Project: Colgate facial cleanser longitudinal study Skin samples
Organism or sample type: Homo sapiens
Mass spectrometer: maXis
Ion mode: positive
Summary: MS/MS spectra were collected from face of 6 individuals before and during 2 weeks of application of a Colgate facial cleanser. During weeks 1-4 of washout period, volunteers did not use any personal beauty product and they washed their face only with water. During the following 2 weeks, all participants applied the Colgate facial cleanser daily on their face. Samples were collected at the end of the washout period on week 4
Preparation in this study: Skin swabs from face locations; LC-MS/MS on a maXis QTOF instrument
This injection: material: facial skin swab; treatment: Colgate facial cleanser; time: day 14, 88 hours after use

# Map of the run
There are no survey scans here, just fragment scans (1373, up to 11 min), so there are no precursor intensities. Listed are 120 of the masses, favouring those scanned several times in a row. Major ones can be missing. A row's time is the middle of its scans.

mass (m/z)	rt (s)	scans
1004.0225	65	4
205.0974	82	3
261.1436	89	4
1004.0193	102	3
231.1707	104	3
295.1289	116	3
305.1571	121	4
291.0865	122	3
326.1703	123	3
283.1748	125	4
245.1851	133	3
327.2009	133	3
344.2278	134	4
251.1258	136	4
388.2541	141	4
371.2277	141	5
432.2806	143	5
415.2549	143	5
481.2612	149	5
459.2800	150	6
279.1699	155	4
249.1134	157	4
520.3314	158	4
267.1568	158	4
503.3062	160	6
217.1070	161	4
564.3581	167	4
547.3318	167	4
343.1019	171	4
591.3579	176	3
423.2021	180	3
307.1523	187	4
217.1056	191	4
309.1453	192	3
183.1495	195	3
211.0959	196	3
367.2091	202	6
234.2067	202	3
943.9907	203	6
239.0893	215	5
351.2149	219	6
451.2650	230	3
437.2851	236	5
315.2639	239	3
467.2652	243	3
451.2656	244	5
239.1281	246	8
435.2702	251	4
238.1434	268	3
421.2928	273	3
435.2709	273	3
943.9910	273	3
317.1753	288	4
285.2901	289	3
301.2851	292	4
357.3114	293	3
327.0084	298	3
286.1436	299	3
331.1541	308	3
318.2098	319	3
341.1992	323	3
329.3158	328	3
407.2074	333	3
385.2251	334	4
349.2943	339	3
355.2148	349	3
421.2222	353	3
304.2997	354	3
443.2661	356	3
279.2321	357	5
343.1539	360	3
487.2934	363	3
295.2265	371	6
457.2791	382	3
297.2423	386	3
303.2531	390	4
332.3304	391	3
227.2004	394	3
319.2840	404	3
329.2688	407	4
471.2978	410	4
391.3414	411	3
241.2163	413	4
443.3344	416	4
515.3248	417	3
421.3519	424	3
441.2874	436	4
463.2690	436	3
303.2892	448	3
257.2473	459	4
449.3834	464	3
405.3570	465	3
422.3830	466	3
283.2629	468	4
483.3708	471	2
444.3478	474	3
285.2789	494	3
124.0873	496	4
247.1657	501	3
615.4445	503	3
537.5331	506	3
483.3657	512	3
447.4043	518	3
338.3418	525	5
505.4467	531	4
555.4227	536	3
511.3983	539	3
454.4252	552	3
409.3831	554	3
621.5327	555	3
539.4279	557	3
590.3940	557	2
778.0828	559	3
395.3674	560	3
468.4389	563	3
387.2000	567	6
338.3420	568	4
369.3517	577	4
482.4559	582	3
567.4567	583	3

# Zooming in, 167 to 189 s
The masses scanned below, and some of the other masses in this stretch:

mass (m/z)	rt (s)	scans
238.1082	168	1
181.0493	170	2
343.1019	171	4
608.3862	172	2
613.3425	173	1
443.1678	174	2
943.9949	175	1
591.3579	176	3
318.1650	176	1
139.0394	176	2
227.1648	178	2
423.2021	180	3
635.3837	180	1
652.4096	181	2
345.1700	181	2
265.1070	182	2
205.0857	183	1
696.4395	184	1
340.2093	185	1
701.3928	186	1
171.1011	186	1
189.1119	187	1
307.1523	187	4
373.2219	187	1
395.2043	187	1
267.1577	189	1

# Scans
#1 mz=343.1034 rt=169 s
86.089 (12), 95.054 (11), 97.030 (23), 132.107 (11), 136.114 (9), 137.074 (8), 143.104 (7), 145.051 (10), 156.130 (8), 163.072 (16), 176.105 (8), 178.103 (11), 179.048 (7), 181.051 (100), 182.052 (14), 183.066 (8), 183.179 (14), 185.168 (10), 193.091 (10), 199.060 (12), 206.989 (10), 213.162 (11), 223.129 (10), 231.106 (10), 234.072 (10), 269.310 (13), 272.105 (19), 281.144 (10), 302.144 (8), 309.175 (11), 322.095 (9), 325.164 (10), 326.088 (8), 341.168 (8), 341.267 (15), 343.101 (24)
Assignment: Ion formula probably C15H19O9+. A better scan would help confirm this. Some main peaks are unassigned, so the spectrum may be mixed.

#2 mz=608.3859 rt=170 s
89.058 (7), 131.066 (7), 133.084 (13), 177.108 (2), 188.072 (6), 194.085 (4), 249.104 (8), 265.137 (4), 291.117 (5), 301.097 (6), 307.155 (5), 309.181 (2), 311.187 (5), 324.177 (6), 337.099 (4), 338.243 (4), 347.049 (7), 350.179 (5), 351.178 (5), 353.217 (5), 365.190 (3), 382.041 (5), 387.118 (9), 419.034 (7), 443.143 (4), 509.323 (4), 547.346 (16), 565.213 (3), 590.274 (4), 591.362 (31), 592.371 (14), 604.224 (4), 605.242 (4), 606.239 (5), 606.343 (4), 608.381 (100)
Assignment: Composition C26H58NO14+; not identified further. A better scan would help confirm this.

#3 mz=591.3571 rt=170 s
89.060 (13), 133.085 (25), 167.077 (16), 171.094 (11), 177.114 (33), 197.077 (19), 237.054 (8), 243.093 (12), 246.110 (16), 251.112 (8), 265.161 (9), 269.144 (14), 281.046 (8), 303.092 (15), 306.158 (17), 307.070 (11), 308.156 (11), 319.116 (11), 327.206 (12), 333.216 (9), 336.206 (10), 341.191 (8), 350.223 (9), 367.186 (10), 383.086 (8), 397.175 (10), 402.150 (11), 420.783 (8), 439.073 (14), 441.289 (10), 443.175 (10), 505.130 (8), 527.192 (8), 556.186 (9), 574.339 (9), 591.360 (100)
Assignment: Ion formula probably C26H55O14+. A better scan would help confirm this.

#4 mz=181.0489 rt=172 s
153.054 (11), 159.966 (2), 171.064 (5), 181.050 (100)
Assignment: Tentatively Syringic acid, COc1cc(C(=O)O)cc(OC)c1O or a related isomer (C9H10O5, [M+H-H2O]+). Confidence 0.62.
Ranked candidates for C9H10O5 [M+H-H2O]+:
  Syringic acid, COc1cc(C(=O)O)cc(OC)c1O 45%
  3-Hydroxy-4,5-dimethoxybenzoic acid, COc1cc(C(=O)O)cc(O)c1OC 4%
  none of these 51%
Annotated peaks:
  m/z 181.050 C9H9O4+ precursor
  m/z 153.054 C8H9O3+ (loss of CO)

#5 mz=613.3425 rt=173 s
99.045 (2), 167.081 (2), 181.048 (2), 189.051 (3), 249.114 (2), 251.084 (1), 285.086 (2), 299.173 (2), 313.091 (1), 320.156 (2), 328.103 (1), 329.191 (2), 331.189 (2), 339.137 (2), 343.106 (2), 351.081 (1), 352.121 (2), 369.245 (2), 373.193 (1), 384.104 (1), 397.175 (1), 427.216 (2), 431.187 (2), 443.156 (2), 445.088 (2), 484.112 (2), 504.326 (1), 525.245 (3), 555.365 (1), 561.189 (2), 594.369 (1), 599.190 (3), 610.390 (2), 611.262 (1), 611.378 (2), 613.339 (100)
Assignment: Ion formula probably C26H54NaO14+. Another ion of the same compound would help confirm this.

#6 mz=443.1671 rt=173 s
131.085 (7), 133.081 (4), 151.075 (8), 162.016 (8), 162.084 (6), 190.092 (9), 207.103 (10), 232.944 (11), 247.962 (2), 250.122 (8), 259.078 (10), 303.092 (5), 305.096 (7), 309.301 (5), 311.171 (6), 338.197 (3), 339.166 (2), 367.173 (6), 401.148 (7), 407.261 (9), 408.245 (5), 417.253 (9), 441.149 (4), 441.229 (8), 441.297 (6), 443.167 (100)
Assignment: Ion formula probably C22H28NaO8+.

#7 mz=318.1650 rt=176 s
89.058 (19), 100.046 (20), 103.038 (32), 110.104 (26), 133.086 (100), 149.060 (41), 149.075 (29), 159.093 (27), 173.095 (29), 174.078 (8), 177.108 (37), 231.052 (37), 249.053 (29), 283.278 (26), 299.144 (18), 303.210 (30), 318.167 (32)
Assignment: Ion formula probably C16H25NNaO4+. Another ion of the same compound would help confirm this.

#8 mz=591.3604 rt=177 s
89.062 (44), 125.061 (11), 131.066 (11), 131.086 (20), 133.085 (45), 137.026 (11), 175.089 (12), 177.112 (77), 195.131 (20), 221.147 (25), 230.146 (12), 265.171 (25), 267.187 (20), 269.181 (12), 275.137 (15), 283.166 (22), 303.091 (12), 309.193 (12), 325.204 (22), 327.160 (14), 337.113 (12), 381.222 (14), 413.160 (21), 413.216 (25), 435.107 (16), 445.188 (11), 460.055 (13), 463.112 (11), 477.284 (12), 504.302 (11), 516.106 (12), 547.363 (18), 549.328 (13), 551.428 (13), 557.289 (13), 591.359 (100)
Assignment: Ion formula probably C26H55O14+. A better scan would help confirm this. Some main peaks are unassigned, so the spectrum may be mixed.

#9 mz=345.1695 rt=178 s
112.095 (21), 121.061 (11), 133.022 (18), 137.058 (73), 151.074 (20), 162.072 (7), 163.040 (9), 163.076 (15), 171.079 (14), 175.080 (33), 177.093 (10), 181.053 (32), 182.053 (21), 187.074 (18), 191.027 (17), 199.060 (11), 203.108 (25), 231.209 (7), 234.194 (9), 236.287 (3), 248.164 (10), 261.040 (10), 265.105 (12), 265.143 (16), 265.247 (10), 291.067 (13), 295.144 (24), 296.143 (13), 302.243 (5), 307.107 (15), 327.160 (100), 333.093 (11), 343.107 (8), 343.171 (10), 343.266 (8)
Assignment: Likely formula C20H24O5 ([M+H]+, ion C20H25O5+). Some main peaks are unassigned, so the spectrum may be mixed.

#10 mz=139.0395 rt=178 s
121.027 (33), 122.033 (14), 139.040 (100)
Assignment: Tentatively Salicylic acid, O=C(O)c1ccccc1O (C7H6O3, [M+H]+). Confidence 0.52.
Ranked candidates for C7H6O3 [M+H]+:
  Salicylic acid, O=C(O)c1ccccc1O 52%
  4-Hydroxybenzoic acid, O=C(O)c1ccc(O)cc1 9%
  none of these 39%
Annotated peaks:
  m/z 139.040 C7H7O3+ precursor
  m/z 121.027 C7H5O2+ (loss of H2O)

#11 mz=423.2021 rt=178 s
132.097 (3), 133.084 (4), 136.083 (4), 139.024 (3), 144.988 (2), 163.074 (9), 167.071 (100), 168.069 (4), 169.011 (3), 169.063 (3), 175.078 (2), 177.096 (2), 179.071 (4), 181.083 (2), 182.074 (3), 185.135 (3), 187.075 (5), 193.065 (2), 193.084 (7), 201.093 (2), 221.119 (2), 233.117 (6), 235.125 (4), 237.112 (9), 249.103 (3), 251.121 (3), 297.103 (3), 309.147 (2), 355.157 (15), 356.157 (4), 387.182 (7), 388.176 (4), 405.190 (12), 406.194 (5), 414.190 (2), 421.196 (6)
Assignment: Tentatively 5,5'-Dimethoxysecoisolariciresinol, COc1cc(CC(CO)C(CO)Cc2cc(OC)c(O)c(OC)c2)cc(OC)c1O (C22H30O8, [M+H]+). Confidence 0.54. Class: Dibenzylbutane lignans.
Ranked candidates for C22H30O8 [M+H]+:
  5,5'-Dimethoxysecoisolariciresinol, COc1cc(CC(CO)C(CO)Cc2cc(OC)c(O)c(OC)c2)cc(OC)c1O 54%
  none of these 46%
Annotated peaks:
  m/z 405.190 C22H29O7+ (loss of H2O)
  m/z 387.182 C22H27O6+ (loss of 2 H2O)
  m/z 237.112 C13H17O4+
  m/z 233.117 C14H17O3+
  m/z 193.084 C11H13O3+
  m/z 187.075 C12H11O2+
  m/z 179.071 C10H11O3+
  m/z 167.071 C9H11O3+
  m/z 163.074 C10H11O2+

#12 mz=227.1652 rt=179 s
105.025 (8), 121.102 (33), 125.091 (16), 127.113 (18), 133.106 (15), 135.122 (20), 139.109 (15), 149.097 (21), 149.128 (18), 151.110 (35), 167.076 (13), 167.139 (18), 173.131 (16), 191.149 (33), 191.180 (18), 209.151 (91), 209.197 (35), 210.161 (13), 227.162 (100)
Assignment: Composition C13H23O3+; not identified further. A better scan would help confirm this.

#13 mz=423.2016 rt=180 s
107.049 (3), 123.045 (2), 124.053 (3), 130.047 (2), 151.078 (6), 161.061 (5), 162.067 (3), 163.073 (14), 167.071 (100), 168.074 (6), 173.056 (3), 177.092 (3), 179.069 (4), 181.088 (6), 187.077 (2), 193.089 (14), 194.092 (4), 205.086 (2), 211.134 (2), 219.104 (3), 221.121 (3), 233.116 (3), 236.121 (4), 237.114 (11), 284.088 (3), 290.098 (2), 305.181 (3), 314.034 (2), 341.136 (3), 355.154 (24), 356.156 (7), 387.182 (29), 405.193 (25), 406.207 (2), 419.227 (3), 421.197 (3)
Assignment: Tentatively 5,5'-Dimethoxysecoisolariciresinol, COc1cc(CC(CO)C(CO)Cc2cc(OC)c(O)c(OC)c2)cc(OC)c1O (C22H30O8, [M+H]+). Confidence 0.56. Class: Dibenzylbutane lignans.
Ranked candidates for C22H30O8 [M+H]+:
  5,5'-Dimethoxysecoisolariciresinol, COc1cc(CC(CO)C(CO)Cc2cc(OC)c(O)c(OC)c2)cc(OC)c1O 56%
  none of these 44%
Annotated peaks:
  m/z 405.193 C22H29O7+ (loss of H2O)
  m/z 387.182 C22H27O6+ (loss of 2 H2O)
  m/z 355.154 C21H23O5+
  m/z 179.069 C10H11O3+
  m/z 167.071 C9H11O3+

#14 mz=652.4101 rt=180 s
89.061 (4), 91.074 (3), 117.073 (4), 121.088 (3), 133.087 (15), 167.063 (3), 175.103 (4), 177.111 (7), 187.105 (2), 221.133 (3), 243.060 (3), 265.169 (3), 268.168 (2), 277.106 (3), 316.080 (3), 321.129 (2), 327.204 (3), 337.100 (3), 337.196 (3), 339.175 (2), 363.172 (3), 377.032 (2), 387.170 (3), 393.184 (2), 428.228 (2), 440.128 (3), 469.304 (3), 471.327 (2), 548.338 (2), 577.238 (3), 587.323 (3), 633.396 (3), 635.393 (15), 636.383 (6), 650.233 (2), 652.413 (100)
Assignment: Ion formula probably C28H62NO15+.

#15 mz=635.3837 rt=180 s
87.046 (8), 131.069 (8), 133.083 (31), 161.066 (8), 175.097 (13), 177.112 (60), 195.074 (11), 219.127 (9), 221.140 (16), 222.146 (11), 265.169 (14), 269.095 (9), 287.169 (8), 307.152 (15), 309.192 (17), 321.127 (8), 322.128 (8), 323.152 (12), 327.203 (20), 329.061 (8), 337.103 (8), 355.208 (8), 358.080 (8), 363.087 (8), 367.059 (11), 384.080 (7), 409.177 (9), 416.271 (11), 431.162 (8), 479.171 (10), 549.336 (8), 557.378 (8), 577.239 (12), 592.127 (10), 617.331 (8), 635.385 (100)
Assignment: Ion formula probably C28H59O15+. A better scan would help confirm this.

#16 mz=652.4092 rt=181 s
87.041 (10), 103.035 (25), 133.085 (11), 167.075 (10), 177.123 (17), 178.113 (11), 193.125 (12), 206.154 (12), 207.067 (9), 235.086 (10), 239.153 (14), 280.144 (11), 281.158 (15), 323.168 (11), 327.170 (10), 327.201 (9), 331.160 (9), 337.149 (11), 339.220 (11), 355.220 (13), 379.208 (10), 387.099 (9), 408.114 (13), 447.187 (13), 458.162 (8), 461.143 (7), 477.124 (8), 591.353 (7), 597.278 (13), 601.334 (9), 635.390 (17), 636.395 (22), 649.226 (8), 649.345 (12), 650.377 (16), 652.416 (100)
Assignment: Composition C28H62NO15+; not identified further. A better scan would help confirm this.

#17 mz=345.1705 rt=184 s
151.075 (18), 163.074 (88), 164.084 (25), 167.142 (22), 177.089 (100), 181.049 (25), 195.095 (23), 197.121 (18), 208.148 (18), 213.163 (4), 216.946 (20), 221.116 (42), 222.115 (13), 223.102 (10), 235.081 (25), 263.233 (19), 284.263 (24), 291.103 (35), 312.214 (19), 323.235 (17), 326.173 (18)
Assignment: Likely formula C20H24O5 ([M+H]+, ion C20H25O5+). Confidence 0.72.
Annotated peaks:
  m/z 221.116 C13H17O3+
  m/z 213.163 C16H21+
  m/z 181.049 C9H9O4+
  m/z 177.089 C11H13O2+
  m/z 167.142 C11H19O+
  m/z 163.074 C10H11O2+
  m/z 151.075 C9H11O2+

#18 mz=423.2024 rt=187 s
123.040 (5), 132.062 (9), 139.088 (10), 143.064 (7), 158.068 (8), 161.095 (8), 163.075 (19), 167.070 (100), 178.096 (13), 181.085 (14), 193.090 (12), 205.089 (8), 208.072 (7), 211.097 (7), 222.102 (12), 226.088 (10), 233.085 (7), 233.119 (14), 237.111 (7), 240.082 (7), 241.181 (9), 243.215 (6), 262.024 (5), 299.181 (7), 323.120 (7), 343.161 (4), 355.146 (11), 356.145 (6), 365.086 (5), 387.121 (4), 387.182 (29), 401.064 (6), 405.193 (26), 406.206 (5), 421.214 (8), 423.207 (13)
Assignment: Likely formula C22H30O8 ([M+H]+, ion C22H31O8+). Confidence 0.75.
Ranked candidates for C22H30O8 [M+H]+:
  5,5'-Dimethoxysecoisolariciresinol, COc1cc(CC(CO)C(CO)Cc2cc(OC)c(O)c(OC)c2)cc(OC)c1O 38%
  1,4-bis(3,4,5-trimethoxyphenyl)butane-1,4-diol, COc1cc(C(O)CCC(O)c2cc(OC)c(OC)c(OC)c2)cc(OC)c1OC 4%
  none of these 58%
Annotated peaks:
  m/z 405.193 C22H29O7+ (loss of H2O)
  m/z 387.182 C22H27O6+ (loss of 2 H2O)
  m/z 241.181 C14H25O3+
  m/z 237.111 C13H17O4+
  m/z 211.097 C11H15O4+
  m/z 181.085 C10H13O3+
  m/z 167.070 C9H11O3+
  m/z 163.075 C10H11O2+
  m/z 161.095 C11H13O+

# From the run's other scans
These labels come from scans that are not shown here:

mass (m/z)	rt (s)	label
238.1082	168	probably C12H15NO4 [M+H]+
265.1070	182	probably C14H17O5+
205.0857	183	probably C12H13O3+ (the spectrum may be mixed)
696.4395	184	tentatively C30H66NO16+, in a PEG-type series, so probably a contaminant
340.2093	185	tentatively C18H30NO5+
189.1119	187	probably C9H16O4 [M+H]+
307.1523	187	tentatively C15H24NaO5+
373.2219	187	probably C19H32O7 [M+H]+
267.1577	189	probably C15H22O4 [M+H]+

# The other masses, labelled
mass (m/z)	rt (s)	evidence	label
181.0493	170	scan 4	tentatively Syringic acid or an isomer, C9H10O5 [M+H-H2O]+
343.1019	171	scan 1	tentatively C15H19O9+ (the spectrum may be mixed)
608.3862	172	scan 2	probably C26H58NO14+, in a PEG-type series, so probably a contaminant
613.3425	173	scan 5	tentatively C26H54NaO14+
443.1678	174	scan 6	tentatively C22H28NaO8+
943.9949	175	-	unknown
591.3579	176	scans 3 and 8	tentatively C26H55O14+, in a PEG-type series, so probably a contaminant
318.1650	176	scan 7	tentatively C16H25NNaO4+
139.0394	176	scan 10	tentatively Salicylic acid, C7H6O3 [M+H]+
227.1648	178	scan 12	probably C13H23O3+
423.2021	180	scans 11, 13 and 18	tentatively 5,5'-Dimethoxysecoisolariciresinol, C22H30O8 [M+H]+
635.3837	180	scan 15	tentatively C28H59O15+, in a PEG-type series, so probably a contaminant
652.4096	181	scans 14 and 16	tentatively C28H62NO15+, in a PEG-type series, so probably a contaminant
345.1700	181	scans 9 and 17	probably C20H24O5 [M+H]+ (the spectrum may be mixed)
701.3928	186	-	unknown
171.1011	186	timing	probably [M+H-H2O]+ of the molecule that gives 189.1119 (C9H16O4)
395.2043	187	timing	probably [M+Na]+ of the molecule that gives 373.2219 (C19H32O7)

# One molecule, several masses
- At 187 s, 2 masses probably come from one molecule, C9H16O4: 189.1119 [M+H]+ and 171.1011 [M+H-H2O]+.
- At 187 s, 2 masses probably come from one molecule, C19H32O7: 373.2219 [M+H]+ and 395.2043 [M+Na]+.